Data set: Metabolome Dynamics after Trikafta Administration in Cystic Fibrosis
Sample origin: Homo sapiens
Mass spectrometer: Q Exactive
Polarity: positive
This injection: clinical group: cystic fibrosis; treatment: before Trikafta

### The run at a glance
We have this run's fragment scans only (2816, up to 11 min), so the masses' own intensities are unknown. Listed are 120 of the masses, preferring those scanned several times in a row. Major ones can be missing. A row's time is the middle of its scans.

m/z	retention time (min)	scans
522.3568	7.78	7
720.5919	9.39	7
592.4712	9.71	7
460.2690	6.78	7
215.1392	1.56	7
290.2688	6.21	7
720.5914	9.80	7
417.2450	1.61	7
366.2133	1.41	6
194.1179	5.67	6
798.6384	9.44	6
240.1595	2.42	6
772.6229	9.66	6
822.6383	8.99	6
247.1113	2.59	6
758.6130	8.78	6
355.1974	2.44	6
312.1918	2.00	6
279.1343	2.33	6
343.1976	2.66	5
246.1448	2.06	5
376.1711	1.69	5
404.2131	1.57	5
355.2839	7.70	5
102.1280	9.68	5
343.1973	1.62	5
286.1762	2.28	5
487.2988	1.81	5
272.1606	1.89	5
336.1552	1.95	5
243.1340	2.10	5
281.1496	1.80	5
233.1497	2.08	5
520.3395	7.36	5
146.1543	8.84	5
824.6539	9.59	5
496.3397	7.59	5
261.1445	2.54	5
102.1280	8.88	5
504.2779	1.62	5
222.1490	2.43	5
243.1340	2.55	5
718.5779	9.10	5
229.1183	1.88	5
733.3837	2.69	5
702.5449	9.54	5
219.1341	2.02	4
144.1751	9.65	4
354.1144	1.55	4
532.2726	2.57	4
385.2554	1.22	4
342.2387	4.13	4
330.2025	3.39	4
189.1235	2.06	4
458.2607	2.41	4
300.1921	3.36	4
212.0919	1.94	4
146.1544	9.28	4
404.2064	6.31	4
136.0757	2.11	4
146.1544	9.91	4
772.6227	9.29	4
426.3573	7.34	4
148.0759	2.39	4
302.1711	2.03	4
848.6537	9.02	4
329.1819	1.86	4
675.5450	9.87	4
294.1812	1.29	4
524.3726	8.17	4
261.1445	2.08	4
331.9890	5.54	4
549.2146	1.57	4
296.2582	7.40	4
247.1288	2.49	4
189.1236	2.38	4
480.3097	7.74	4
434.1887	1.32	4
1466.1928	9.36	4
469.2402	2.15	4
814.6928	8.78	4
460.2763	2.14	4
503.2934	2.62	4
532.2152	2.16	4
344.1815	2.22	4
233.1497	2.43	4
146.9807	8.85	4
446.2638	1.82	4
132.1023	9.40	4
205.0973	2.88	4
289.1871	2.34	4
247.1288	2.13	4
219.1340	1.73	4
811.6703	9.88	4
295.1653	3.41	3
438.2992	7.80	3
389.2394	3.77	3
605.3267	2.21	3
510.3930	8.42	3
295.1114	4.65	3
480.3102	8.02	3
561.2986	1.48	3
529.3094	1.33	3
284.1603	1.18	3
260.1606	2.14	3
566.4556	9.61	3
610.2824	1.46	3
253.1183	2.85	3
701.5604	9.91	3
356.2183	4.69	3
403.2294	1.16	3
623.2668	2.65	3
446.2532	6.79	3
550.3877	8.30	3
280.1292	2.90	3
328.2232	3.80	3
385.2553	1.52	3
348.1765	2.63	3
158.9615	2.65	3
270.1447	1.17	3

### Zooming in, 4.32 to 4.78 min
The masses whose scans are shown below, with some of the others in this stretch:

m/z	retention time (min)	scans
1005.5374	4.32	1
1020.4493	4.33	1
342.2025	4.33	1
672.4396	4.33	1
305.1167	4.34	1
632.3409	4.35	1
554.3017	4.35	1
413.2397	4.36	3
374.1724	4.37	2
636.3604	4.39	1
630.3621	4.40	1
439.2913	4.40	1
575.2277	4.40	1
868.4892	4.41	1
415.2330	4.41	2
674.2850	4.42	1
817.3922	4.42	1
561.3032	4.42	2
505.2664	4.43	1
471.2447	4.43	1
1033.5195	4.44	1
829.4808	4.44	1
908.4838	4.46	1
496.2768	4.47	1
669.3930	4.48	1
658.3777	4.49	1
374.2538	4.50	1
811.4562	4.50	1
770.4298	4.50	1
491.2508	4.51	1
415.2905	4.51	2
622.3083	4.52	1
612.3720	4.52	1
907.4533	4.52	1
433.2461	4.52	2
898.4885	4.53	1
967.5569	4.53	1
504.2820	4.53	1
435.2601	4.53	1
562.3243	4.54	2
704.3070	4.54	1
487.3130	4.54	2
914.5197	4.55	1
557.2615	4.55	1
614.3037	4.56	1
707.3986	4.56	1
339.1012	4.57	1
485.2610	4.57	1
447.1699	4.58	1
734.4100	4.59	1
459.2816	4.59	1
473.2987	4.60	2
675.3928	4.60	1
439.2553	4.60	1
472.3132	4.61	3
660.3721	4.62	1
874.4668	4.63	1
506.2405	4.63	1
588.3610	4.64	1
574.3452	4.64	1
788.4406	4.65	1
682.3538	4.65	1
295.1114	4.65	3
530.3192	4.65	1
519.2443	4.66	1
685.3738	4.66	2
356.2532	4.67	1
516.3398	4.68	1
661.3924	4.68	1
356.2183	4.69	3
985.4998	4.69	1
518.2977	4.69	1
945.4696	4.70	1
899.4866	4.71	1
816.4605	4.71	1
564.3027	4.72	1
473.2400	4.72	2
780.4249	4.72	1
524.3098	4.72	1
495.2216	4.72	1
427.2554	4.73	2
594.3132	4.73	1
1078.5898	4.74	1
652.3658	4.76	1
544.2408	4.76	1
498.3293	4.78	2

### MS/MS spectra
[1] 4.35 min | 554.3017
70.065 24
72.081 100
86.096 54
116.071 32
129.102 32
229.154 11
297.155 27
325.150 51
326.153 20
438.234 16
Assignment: Tentative composition C25H41N6O8+. What was isolated is the M+1 isotope of that ion. Estimated probability 0.52.

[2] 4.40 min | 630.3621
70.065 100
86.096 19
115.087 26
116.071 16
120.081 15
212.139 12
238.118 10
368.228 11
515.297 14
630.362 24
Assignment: Ion C31H48N7O7+, likely [M+H]+ of C31H47N7O7; structure open. Estimated probability 0.98. Likely class: Polypeptides.
Peaks: 70.065 C4H8N+; 86.096 C5H12N+; 115.087 C5H11N2O+; 116.071 C5H10NO2+; 120.081 C8H10N+; 212.139 C10H18N3O2+; 238.118 C11H16N3O3+; 368.228 C17H30N5O4+; 515.297 C26H39N6O5+ loss of C5H9NO2; 630.362 C31H48N7O7+ (precursor)

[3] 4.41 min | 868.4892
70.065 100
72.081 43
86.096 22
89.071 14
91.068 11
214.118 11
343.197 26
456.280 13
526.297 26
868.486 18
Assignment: Fragments with one fitting formula: 89.071 C3H9N2O+, 86.096 C5H12N+, 72.081 C4H10N+, 70.065 C4H8N+. Commonly read as 86.096 (leucine or isoleucine immonium), 70.065 (proline immonium), though other structures fit. No confident formula. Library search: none.

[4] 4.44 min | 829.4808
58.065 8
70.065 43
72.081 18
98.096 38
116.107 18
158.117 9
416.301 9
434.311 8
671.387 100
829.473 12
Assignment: Fragments with one fitting formula: 98.096 C6H12N+, 72.081 C4H10N+, 70.065 C4H8N+, 58.065 C3H8N+. Commonly read as 70.065 (proline immonium), though other structures fit. No confident formula. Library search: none.

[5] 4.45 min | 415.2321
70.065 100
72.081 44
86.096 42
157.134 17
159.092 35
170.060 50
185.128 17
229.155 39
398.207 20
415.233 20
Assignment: Ion C22H31N4O4+, likely [M+H]+ of C22H30N4O4; structure open. Estimated probability 0.97.
Possible structures for C22H30N4O4 [M+H]+ (probability): CCC(C)C(NC(=O)C1CCCN1C(=O)C(N)Cc1c[nH]c2ccccc12)C(=O)O: 49%; CC(C)CC(NC(=O)C1CCCN1C(=O)C(N)Cc1c[nH]c2ccccc12)C(=O)O: 5%; not listed: 46%
Peaks: 70.065 C4H8N+; 72.081 C4H10N+; 86.096 C5H12N+; 157.134 C8H17N2O+; 159.092 C10H11N2+; 170.060 C11H8NO+; 185.128 C9H17N2O2+; 229.155 C11H21N2O3+ loss of C11H10N2O; 398.207 C22H28N3O4+ loss of NH3; 415.233 C22H31N4O4+ (precursor)

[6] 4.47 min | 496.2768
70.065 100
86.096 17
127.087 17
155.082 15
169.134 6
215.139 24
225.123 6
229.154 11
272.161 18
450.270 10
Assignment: Ion C23H38N5O7+, likely [M+H]+ of C23H37N5O7; structure open. Estimated probability 0.98. Likely class: Polypeptides.
Peaks: 70.065 C4H8N+; 86.096 C5H12N+; 127.087 C6H11N2O+; 155.082 C7H11N2O2+; 169.134 C9H17N2O+; 215.139 C10H19N2O3+; 225.123 C11H17N2O3+; 229.154 C11H21N2O3+; 272.161 C12H22N3O4+; 450.270 C22H36N5O5+ loss of CH2O2

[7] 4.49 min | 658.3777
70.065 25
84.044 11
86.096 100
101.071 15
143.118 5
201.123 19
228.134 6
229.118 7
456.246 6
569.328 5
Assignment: Ion C29H52N7O10+, likely [M+H]+ of C29H51N7O10; structure open. Estimated probability 0.97.
Peaks: 70.065 C4H8N+; 84.044 C4H6NO+; 86.096 C5H12N+; 101.071 C4H9N2O+; 143.118 C7H15N2O+; 201.123 C9H17N2O3+; 228.134 C10H18N3O3+; 456.246 C20H34N5O7+; 569.328 C26H45N6O8+ loss of C3H7NO2

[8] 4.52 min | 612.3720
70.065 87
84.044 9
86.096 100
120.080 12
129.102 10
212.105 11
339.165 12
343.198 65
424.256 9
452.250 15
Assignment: Tentative composition C28H50N7O8+. Estimated probability 0.73.
Peaks: 70.065 C4H8N+; 84.044 C4H6NO+; 86.096 C5H12N+; 120.080 C8H10N+; 129.102 C6H13N2O+; 343.198 C15H27N4O5+; 424.256 C20H34N5O5+ loss of C8H16N2O3; 452.250 C21H34N5O6+ loss of C7H16N2O2

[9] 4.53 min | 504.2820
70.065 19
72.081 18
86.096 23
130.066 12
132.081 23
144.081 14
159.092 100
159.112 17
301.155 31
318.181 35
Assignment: Ion C25H38N5O6+, likely [M+H]+ of C25H37N5O6; structure open. Estimated probability 0.95. Likely class: Polypeptides.
Possible structures for C25H37N5O6 [M+H]+ (probability): CCC(C)C(NC(=O)C(Cc1c[nH]c2ccccc12)NC(=O)C(NC(=O)C(N)CO)C(C)C)C(=O)O (in silico): 8%; CC(C)CC(NC(=O)C(Cc1c[nH]c2ccccc12)NC(=O)C(NC(=O)C(N)CO)C(C)C)C(=O)O (in silico): 4%; not listed: 88%
Peaks: 70.065 C4H8N+; 72.081 C4H10N+; 86.096 C5H12N+; 130.066 C9H8N+; 132.081 C9H10N+; 144.081 C10H10N+; 159.092 C10H11N2+; 301.155 C17H21N2O3+; 318.181 C17H24N3O3+ loss of C8H14N2O3

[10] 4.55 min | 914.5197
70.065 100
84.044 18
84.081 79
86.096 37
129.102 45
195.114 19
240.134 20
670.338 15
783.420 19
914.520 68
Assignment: Fragments with one fitting formula: 129.102 C6H13N2O+, 86.096 C5H12N+, 84.081 C5H10N+, 84.044 C4H6NO+, 70.065 C4H8N+. Commonly read as 86.096 (leucine or isoleucine immonium), 84.081 (lysine or pipecolate immonium), 84.044 (glutamate or glutamine fragment), though other structures fit. No confident formula. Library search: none.

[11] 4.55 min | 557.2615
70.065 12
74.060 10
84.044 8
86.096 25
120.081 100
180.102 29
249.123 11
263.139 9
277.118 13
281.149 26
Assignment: Ion C28H37N4O8+, likely [M+H]+ of C28H36N4O8; structure open. Estimated probability 0.98. Likely class: Polypeptides.
Possible structures for C28H36N4O8 [M+H]+ (probability): COC(=O)C(Cc1ccccc1)NC(=O)C(NC(=O)C(CCC(=O)O)NC(=O)C(N)Cc1ccccc1)C(C)O (in silico): 14%; not listed: 86%
Peaks: 70.065 C4H8N+; 74.060 C3H8NO+; 84.044 C4H6NO+; 86.096 C5H12N+; 120.081 C8H10N+; 180.102 C10H14NO2+; 249.123 C13H17N2O3+; 263.139 C14H19N2O3+; 277.118 C14H17N2O4+; 281.149 C14H21N2O4+

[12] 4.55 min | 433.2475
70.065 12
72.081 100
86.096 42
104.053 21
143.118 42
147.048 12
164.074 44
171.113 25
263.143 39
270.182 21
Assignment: Ion C19H37N4O5S+, likely [M+H]+ of C19H36N4O5S; structure open. Estimated probability 0.72.
Possible structures for C19H36N4O5S [M+H]+ (probability): CCC(C)C(NC(=O)C(CCSC)NC(=O)C(C)NC(=O)C(N)C(C)C)C(=O)O (in silico): 5%; CCC(C)C(NC(=O)C(CCSC)NC(=O)C(NC(=O)C(C)N)C(C)C)C(=O)O (in silico): 5%; not listed: 90%
Peaks: 70.065 C4H8N+; 72.081 C4H10N+; 86.096 C5H12N+; 104.053 C4H10NS+; 143.118 C7H15N2O+; 147.048 C6H11O2S+; 164.074 C6H14NO2S+; 171.113 C8H15N2O2+; 263.143 C11H23N2O3S+ loss of C8H14N2O2; 270.182 C13H24N3O3+ loss of C6H13NO2S

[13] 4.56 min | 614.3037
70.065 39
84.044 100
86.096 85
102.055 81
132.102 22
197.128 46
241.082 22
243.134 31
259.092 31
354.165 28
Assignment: Ion C27H44N5O11+, likely [M+H]+ of C27H43N5O11; structure open. Estimated probability 0.95. Likely class: Polypeptides.
Possible structures for C27H43N5O11 [M+H]+ (probability): CC(C)CC(NC(=O)C(CCC(=O)O)NC(=O)C(CCC(=O)O)NC(=O)C(CC(C)C)NC(=O)C1CCC(=O)N1)C(=O)O (in silico): 11%; CCC(C)C(NC(=O)C(CCC(=O)O)NC(=O)C(CCC(=O)O)NC(=O)C(NC(=O)C1CCC(=O)N1)C(C)CC)C(=O)O (in silico): 5%; not listed: 84%
Peaks: 70.065 C4H8N+; 84.044 C4H6NO+; 86.096 C5H12N+; 102.055 C4H8NO2+; 132.102 C6H14NO2+; 197.128 C10H17N2O2+; 241.082 C10H13N2O5+; 243.134 C11H19N2O4+; 259.092 C10H15N2O6+; 354.165 C16H24N3O6+

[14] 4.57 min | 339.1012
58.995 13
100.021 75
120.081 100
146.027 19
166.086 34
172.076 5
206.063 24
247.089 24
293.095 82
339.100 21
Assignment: Ion C15H19N2O5S+, likely [M+H]+ of C15H18N2O5S; structure open. Estimated probability 0.98. Likely class: Carboxylic acids and derivatives.
Possible structures for C15H18N2O5S [M+H]+ (probability): CC1(C(=O)O)NC(C(=O)NC(Cc2ccccc2)C(=O)O)CS1 (in silico): 18%; CC1(C(=O)NC(Cc2ccccc2)C(=O)O)NC(C(=O)O)CS1 (in silico): 3%; not listed: 79%
Peaks: 58.995 C2H3S+; 100.021 C4H6NS+; 120.081 C8H10N+; 146.027 C5H8NO2S+ loss of C10H11NO3; 166.086 C9H12NO2+ loss of C6H7NO3S; 172.076 C11H10NO+ loss of C4H9NO4S; 206.063 C11H12NOS+ loss of C4H7NO4; 247.089 C13H15N2OS+ loss of C2H4O4; 293.095 C14H17N2O3S+ loss of CH2O2; 339.100 C15H19N2O5S+ (precursor)

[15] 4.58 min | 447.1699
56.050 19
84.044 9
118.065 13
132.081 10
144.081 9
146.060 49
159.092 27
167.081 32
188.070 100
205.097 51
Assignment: Ion C21H27N4O5S+, likely [M+H]+ of C21H26N4O5S; structure open. Estimated probability 1.00. Likely class: Carboxylic acids and derivatives.
Possible structures for C21H26N4O5S [M+H]+ (probability): CSCCC(NC(=O)C1CCC(=O)N1)C(=O)NC(Cc1c[nH]c2ccccc12)C(=O)O (in silico): 22%; not listed: 78%
Peaks: 56.050 C3H6N+; 84.044 C4H6NO+; 118.065 C8H8N+; 132.081 C9H10N+; 144.081 C10H10N+; 146.060 C9H8NO+; 159.092 C10H11N2+; 167.081 C8H11N2O2+; 188.070 C11H10NO2+; 205.097 C11H13N2O2+

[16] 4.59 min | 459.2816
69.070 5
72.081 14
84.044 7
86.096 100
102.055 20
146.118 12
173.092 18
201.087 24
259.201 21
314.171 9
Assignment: Ion C21H39N4O7+, likely [M+H]+ of C21H38N4O7; structure open. Estimated probability 0.99. Likely class: Polypeptides.
Peaks: 69.070 C5H9+; 72.081 C4H10N+; 84.044 C4H6NO+; 86.096 C5H12N+; 102.055 C4H8NO2+; 146.118 C7H16NO2+; 173.092 C7H13N2O3+; 201.087 C8H13N2O4+; 259.201 C13H27N2O3+; 314.171 C14H24N3O5+ loss of C7H15NO2

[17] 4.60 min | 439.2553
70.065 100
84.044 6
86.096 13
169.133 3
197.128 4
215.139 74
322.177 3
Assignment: Ion C21H35N4O6+, likely [M+H]+ of C21H34N4O6; structure open. Estimated probability 0.98. Likely class: Polypeptides.
Possible structures for C21H34N4O6 [M+H]+ (probability): CCC(C)C(NC(=O)C1CCC(=O)N1)C(=O)N1CCCC1C(=O)NC(C(=O)O)C(C)C (in silico): 7%; CC(C)CC(NC(=O)C1CCC(=O)N1)C(=O)N1CCCC1C(=O)NC(C(=O)O)C(C)C (in silico): 5%; not listed: 88%
Peaks: 70.065 C4H8N+; 84.044 C4H6NO+; 86.096 C5H12N+; 197.128 C10H17N2O2+; 215.139 C10H19N2O3+

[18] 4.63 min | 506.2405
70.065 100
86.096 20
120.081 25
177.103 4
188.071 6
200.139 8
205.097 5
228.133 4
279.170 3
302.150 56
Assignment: Ion C27H32N5O5+, likely [M+H]+ of C27H31N5O5; structure open. Estimated probability 0.87.
Possible structures for C27H31N5O5 [M+H]+ (probability): NCC(=O)NC(Cc1ccccc1)C(=O)N1CCCC1C(=O)NC(Cc1c[nH]c2ccccc12)C(=O)O (in silico): 11%; NC(Cc1ccccc1)C(=O)NCC(=O)N1CCCC1C(=O)NC(Cc1c[nH]c2ccccc12)C(=O)O (in silico): 8%; not listed: 81%
Peaks: 70.065 C4H8N+; 86.096 C5H12N+; 120.081 C8H10N+; 177.103 C10H13N2O+; 188.071 C11H10NO2+; 200.139 C9H18N3O2+; 205.097 C11H13N2O2+; 228.133 C10H18N3O3+; 302.150 C16H20N3O3+

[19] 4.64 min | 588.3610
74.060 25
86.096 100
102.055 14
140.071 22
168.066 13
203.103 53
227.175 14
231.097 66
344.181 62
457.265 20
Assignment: Ion C27H50N5O9+, likely [M+H]+ of C27H49N5O9; structure open. Estimated probability 0.99. Likely class: Carboxylic acids and derivatives.
Peaks: 74.060 C3H8NO+; 86.096 C5H12N+; 102.055 C4H8NO2+; 140.071 C7H10NO2+; 168.066 C8H10NO3+; 203.103 C8H15N2O4+; 227.175 C12H23N2O2+; 231.097 C9H15N2O5+; 344.181 C15H26N3O6+; 457.265 C21H37N4O7+ loss of C6H13NO2

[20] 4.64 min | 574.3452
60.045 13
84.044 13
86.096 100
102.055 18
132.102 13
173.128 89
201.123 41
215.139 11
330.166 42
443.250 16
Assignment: Ion C26H48N5O9+, likely [M+H]+ of C26H47N5O9; structure open. Estimated probability 0.99. Likely class: Carboxylic acids and derivatives.
Peaks: 60.045 C2H6NO+; 84.044 C4H6NO+; 86.096 C5H12N+; 102.055 C4H8NO2+; 132.102 C6H14NO2+; 173.128 C8H17N2O2+; 201.123 C9H17N2O3+; 215.139 C10H19N2O3+; 330.166 C14H24N3O6+; 443.250 C20H35N4O7+ loss of C6H13NO2

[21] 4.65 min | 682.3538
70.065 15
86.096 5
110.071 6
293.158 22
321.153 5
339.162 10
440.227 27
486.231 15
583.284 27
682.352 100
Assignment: Ion C32H49N7NaO8+, likely [M+Na]+ of C32H49N7O8; structure open. Estimated probability 0.96.
Peaks: 70.065 C4H8N+; 86.096 C5H12N+; 110.071 C5H8N3+; 682.352 C32H49N7NaO8+ (precursor)

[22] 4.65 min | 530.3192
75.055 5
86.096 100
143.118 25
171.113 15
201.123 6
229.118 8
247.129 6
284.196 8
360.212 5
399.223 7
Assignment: [M+H]+ of C24H43N5O8; a weak lead is CCC(C)C(N)C(=O)NCC(=O)NC(CC(=O)O)C(=O)NC(CC(C)C)C(=O)NC(C(=O)O)C(C)CC or something close to it. Estimated probability 0.51.
Peaks: 75.055 C2H7N2O+; 86.096 C5H12N+; 143.118 C7H15N2O+; 171.113 C8H15N2O2+; 201.123 C9H17N2O3+; 229.118 C10H17N2O4+; 247.129 C10H19N2O5+; 284.196 C14H26N3O3+; 360.212 C16H30N3O6+ loss of C8H14N2O2; 399.223 C18H31N4O6+ loss of C6H13NO2

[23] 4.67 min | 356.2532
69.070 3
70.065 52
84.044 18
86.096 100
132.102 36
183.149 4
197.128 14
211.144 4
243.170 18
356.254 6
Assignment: Ion C18H34N3O4+, likely [M+H]+ of C18H33N3O4; structure open. Estimated probability 0.92.
Peaks: 70.065 C4H8N+; 84.044 C4H6NO+; 86.096 C5H12N+; 132.102 C6H14NO2+; 197.128 C10H17N2O2+ loss of C8H17NO2; 211.144 C11H19N2O2+ loss of C7H15NO2; 243.170 C12H23N2O3+ loss of C6H11NO; 356.254 C18H34N3O4+ (precursor)

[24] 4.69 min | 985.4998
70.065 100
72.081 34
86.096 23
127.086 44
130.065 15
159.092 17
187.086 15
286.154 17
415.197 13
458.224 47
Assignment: Fragments with one fitting formula: 159.092 C10H11N2+, 130.065 C9H8N+, 86.096 C5H12N+, 72.081 C4H10N+, 70.065 C4H8N+. Commonly read as 159.092 (tryptophan immonium), 130.065 (indole methylene), 86.096 (leucine or isoleucine immonium), though other structures fit. No confident formula. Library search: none.

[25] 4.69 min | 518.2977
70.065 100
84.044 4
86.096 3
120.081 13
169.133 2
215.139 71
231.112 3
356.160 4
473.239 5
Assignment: Tentative composition C26H40N5O6+. Estimated probability 0.65.
Peaks: 70.065 C4H8N+; 84.044 C4H6NO+; 120.081 C8H10N+; 215.139 C10H19N2O3+; 473.239 C24H33N4O6+ loss of C2H7N

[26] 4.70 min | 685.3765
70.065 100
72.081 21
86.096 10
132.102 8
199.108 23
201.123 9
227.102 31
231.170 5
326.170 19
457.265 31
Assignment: Fragments with one fitting formula: 86.096 C5H12N+, 72.081 C4H10N+, 70.065 C4H8N+. Commonly read as 70.065 (proline immonium), though other structures fit. No confident formula. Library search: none.

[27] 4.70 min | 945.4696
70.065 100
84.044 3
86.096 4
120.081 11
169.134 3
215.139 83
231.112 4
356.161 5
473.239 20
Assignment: Ion C48H65N8O12+, likely [2M+H]+ of C24H32N4O6; structure open. Another ion of the same compound would help confirm this. Estimated probability 0.73.
Peaks: 70.065 C4H8N+; 120.081 C8H10N+; 215.139 C10H19N2O3+

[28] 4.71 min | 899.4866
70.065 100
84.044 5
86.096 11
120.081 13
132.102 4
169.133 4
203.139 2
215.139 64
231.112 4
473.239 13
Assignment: Tentative composition C40H68N9O14+. What was isolated is the M+1 isotope of that ion. Estimated probability 0.55.

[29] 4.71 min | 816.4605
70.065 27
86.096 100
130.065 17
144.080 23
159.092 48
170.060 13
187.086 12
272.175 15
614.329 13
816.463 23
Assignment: Ion C39H62N9O10+, likely [M+H]+ of C39H61N9O10; structure open. Estimated probability 0.74. Likely class: Polypeptides.
Peaks: 70.065 C4H8N+; 86.096 C5H12N+; 130.065 C9H8N+; 144.080 C10H10N+; 159.092 C10H11N2+; 170.060 C11H8NO+; 187.086 C11H11N2O+; 272.175 C16H22N3O+; 816.463 C39H62N9O10+ (precursor)

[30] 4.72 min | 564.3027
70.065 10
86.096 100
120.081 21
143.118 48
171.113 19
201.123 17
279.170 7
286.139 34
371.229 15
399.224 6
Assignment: Ion C27H42N5O8+, likely [M+H]+ of C27H41N5O8; structure open. Estimated probability 0.99.
Peaks: 70.065 C4H8N+; 86.096 C5H12N+; 120.081 C8H10N+; 143.118 C7H15N2O+; 171.113 C8H15N2O2+; 201.123 C9H17N2O3+; 279.170 C15H23N2O3+; 286.139 C12H20N3O5+; 371.229 C17H31N4O5+ loss of C10H11NO3; 399.224 C18H31N4O6+ loss of C9H11NO2

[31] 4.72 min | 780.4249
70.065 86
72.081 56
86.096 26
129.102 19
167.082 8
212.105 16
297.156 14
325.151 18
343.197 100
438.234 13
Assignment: Ion C35H58N9O11+, likely [M+H]+ of C35H57N9O11; structure open. Estimated probability 0.95. Likely class: Polypeptides.
Peaks: 70.065 C4H8N+; 72.081 C4H10N+; 86.096 C5H12N+; 129.102 C6H13N2O+; 167.082 C8H11N2O2+

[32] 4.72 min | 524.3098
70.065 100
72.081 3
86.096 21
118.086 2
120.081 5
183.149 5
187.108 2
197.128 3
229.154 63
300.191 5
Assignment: Fragments with one fitting formula: 120.081 C8H10N+, 86.096 C5H12N+, 70.065 C4H8N+. Commonly read as 86.096 (leucine or isoleucine immonium), 70.065 (proline immonium), though other structures fit. No confident formula. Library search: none.

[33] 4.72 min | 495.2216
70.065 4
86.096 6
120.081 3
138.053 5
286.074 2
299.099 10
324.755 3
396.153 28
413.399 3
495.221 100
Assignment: Appears at about the same time as scan 27, and together they fit one molecule, C24H32N4O6, as [2M+H]+ there and [M+Na]+ here. The ion is then C24H32N4NaO6+.
Peaks: 70.065 C4H8N+; 86.096 C5H12N+; 120.081 C8H10N+; 138.053 C5H9NNaO2+; 396.153 C19H23N3NaO5+ loss of C5H9NO; 495.221 C24H32N4NaO6+ (precursor)

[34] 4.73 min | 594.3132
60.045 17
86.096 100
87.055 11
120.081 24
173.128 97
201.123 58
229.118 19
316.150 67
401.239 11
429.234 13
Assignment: Ion C28H44N5O9+, likely [M+H]+ of C28H43N5O9; structure open. Estimated probability 1.00. Likely class: Carboxylic acids and derivatives.
Peaks: 60.045 C2H6NO+; 86.096 C5H12N+; 87.055 C3H7N2O+; 120.081 C8H10N+; 173.128 C8H17N2O2+; 201.123 C9H17N2O3+; 229.118 C10H17N2O4+; 316.150 C13H22N3O6+; 401.239 C18H33N4O6+ loss of C10H11NO3; 429.234 C19H33N4O7+ loss of C9H11NO2

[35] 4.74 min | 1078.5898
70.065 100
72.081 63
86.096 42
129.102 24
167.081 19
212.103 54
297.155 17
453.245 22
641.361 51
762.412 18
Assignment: Ion C48H80N13O15+, likely [M+H]+ of C48H79N13O15; structure open. Estimated probability 0.84. Likely class: Polypeptides.
Peaks: 70.065 C4H8N+; 72.081 C4H10N+; 86.096 C5H12N+; 129.102 C6H13N2O+; 167.081 C8H11N2O2+; 212.103 C9H14N3O3+

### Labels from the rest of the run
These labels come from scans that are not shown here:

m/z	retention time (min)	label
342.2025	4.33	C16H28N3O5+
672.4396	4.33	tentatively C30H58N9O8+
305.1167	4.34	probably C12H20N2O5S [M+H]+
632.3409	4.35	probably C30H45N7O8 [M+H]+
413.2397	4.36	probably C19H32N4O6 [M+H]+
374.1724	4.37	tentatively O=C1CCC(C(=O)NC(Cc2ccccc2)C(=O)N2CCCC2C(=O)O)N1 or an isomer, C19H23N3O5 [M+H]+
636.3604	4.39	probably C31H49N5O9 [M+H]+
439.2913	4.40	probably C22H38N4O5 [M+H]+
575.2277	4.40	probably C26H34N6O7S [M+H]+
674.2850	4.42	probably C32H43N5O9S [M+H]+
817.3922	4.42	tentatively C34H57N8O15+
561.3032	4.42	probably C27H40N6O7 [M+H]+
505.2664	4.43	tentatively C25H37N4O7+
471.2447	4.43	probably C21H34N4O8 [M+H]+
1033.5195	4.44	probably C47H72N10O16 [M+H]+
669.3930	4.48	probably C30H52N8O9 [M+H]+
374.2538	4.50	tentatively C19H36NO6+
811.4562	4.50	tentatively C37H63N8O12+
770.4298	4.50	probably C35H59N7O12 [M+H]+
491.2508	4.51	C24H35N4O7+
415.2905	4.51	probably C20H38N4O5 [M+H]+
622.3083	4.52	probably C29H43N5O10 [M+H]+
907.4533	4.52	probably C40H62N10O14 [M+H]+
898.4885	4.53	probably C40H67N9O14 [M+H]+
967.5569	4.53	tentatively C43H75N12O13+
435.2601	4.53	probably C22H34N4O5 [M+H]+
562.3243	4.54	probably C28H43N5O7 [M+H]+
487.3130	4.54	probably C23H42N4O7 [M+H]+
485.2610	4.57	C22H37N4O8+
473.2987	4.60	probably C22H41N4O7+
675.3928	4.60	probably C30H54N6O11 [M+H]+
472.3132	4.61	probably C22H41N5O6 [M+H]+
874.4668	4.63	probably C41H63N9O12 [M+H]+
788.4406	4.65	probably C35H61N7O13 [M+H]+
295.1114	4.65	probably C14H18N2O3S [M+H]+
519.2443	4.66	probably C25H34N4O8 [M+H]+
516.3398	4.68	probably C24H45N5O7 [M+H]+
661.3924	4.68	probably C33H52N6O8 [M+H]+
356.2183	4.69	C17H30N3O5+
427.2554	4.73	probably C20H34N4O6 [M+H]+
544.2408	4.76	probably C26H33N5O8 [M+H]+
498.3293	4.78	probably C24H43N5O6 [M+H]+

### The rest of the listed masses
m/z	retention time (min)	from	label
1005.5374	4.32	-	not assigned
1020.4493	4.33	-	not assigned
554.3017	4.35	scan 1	perhaps an isotope peak of C25H41N6O8+
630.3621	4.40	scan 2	probably C31H47N7O7 [M+H]+
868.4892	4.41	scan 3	not assigned
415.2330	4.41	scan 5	probably C22H30N4O4 [M+H]+
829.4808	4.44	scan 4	not assigned
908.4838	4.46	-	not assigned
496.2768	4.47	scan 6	probably C23H37N5O7 [M+H]+
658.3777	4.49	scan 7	probably C29H51N7O10 [M+H]+
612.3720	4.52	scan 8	tentatively C28H50N7O8+
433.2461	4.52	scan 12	probably C19H36N4O5S [M+H]+
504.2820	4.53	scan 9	probably C25H37N5O6 [M+H]+
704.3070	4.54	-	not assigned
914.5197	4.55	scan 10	not assigned
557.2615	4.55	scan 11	probably C28H36N4O8 [M+H]+
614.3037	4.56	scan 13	probably C27H43N5O11 [M+H]+
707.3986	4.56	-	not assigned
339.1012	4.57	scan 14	probably C15H18N2O5S [M+H]+
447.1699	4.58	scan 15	probably C21H26N4O5S [M+H]+
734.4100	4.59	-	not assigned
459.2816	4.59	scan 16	probably C21H38N4O7 [M+H]+
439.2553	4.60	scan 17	probably C21H34N4O6 [M+H]+
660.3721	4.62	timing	probably [M+H]+ of the molecule that gives 682.3538 (C32H49N7O8)
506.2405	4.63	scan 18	probably C27H31N5O5 [M+H]+
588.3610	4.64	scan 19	probably C27H49N5O9 [M+H]+
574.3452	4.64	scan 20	probably C26H47N5O9 [M+H]+
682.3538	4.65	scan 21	probably C32H49N7O8 [M+Na]+
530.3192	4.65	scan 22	tentatively CCC(C)C(N)C(=O)NCC(=O)NC(CC(=O)O)C(=O)NC(CC(C)C)C(=O)NC(C(=O)O)C(C)CC or an isomer, C24H43N5O8 [M+H]+
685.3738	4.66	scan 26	not assigned
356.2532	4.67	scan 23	probably C18H33N3O4 [M+H]+
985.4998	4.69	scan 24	not assigned
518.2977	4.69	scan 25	tentatively C26H40N5O6+
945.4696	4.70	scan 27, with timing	probably [2M+H]+ of the molecule that gives 495.2216 (C24H32N4O6)
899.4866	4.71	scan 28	perhaps an isotope peak of C40H68N9O14+
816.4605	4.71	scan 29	probably C39H61N9O10 [M+H]+
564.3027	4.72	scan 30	probably C27H41N5O8 [M+H]+
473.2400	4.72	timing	probably [M+H]+ of the molecule that gives 495.2216 (C24H32N4O6)
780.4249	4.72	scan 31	probably C35H57N9O11 [M+H]+
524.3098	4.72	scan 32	not assigned
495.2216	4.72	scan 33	probably C24H32N4O6 [M+Na]+
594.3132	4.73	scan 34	probably C28H43N5O9 [M+H]+
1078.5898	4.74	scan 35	probably C48H79N13O15 [M+H]+
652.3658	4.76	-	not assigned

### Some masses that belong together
- At 4.65 min, 2 masses probably come from one molecule, C32H49N7O8: 682.3538 [M+Na]+ and 660.3721 [M+H]+.
- At 4.72 min, 3 masses probably come from one molecule, C24H32N4O6: 495.2216 [M+Na]+, 473.2400 [M+H]+ and 945.4696 [2M+H]+.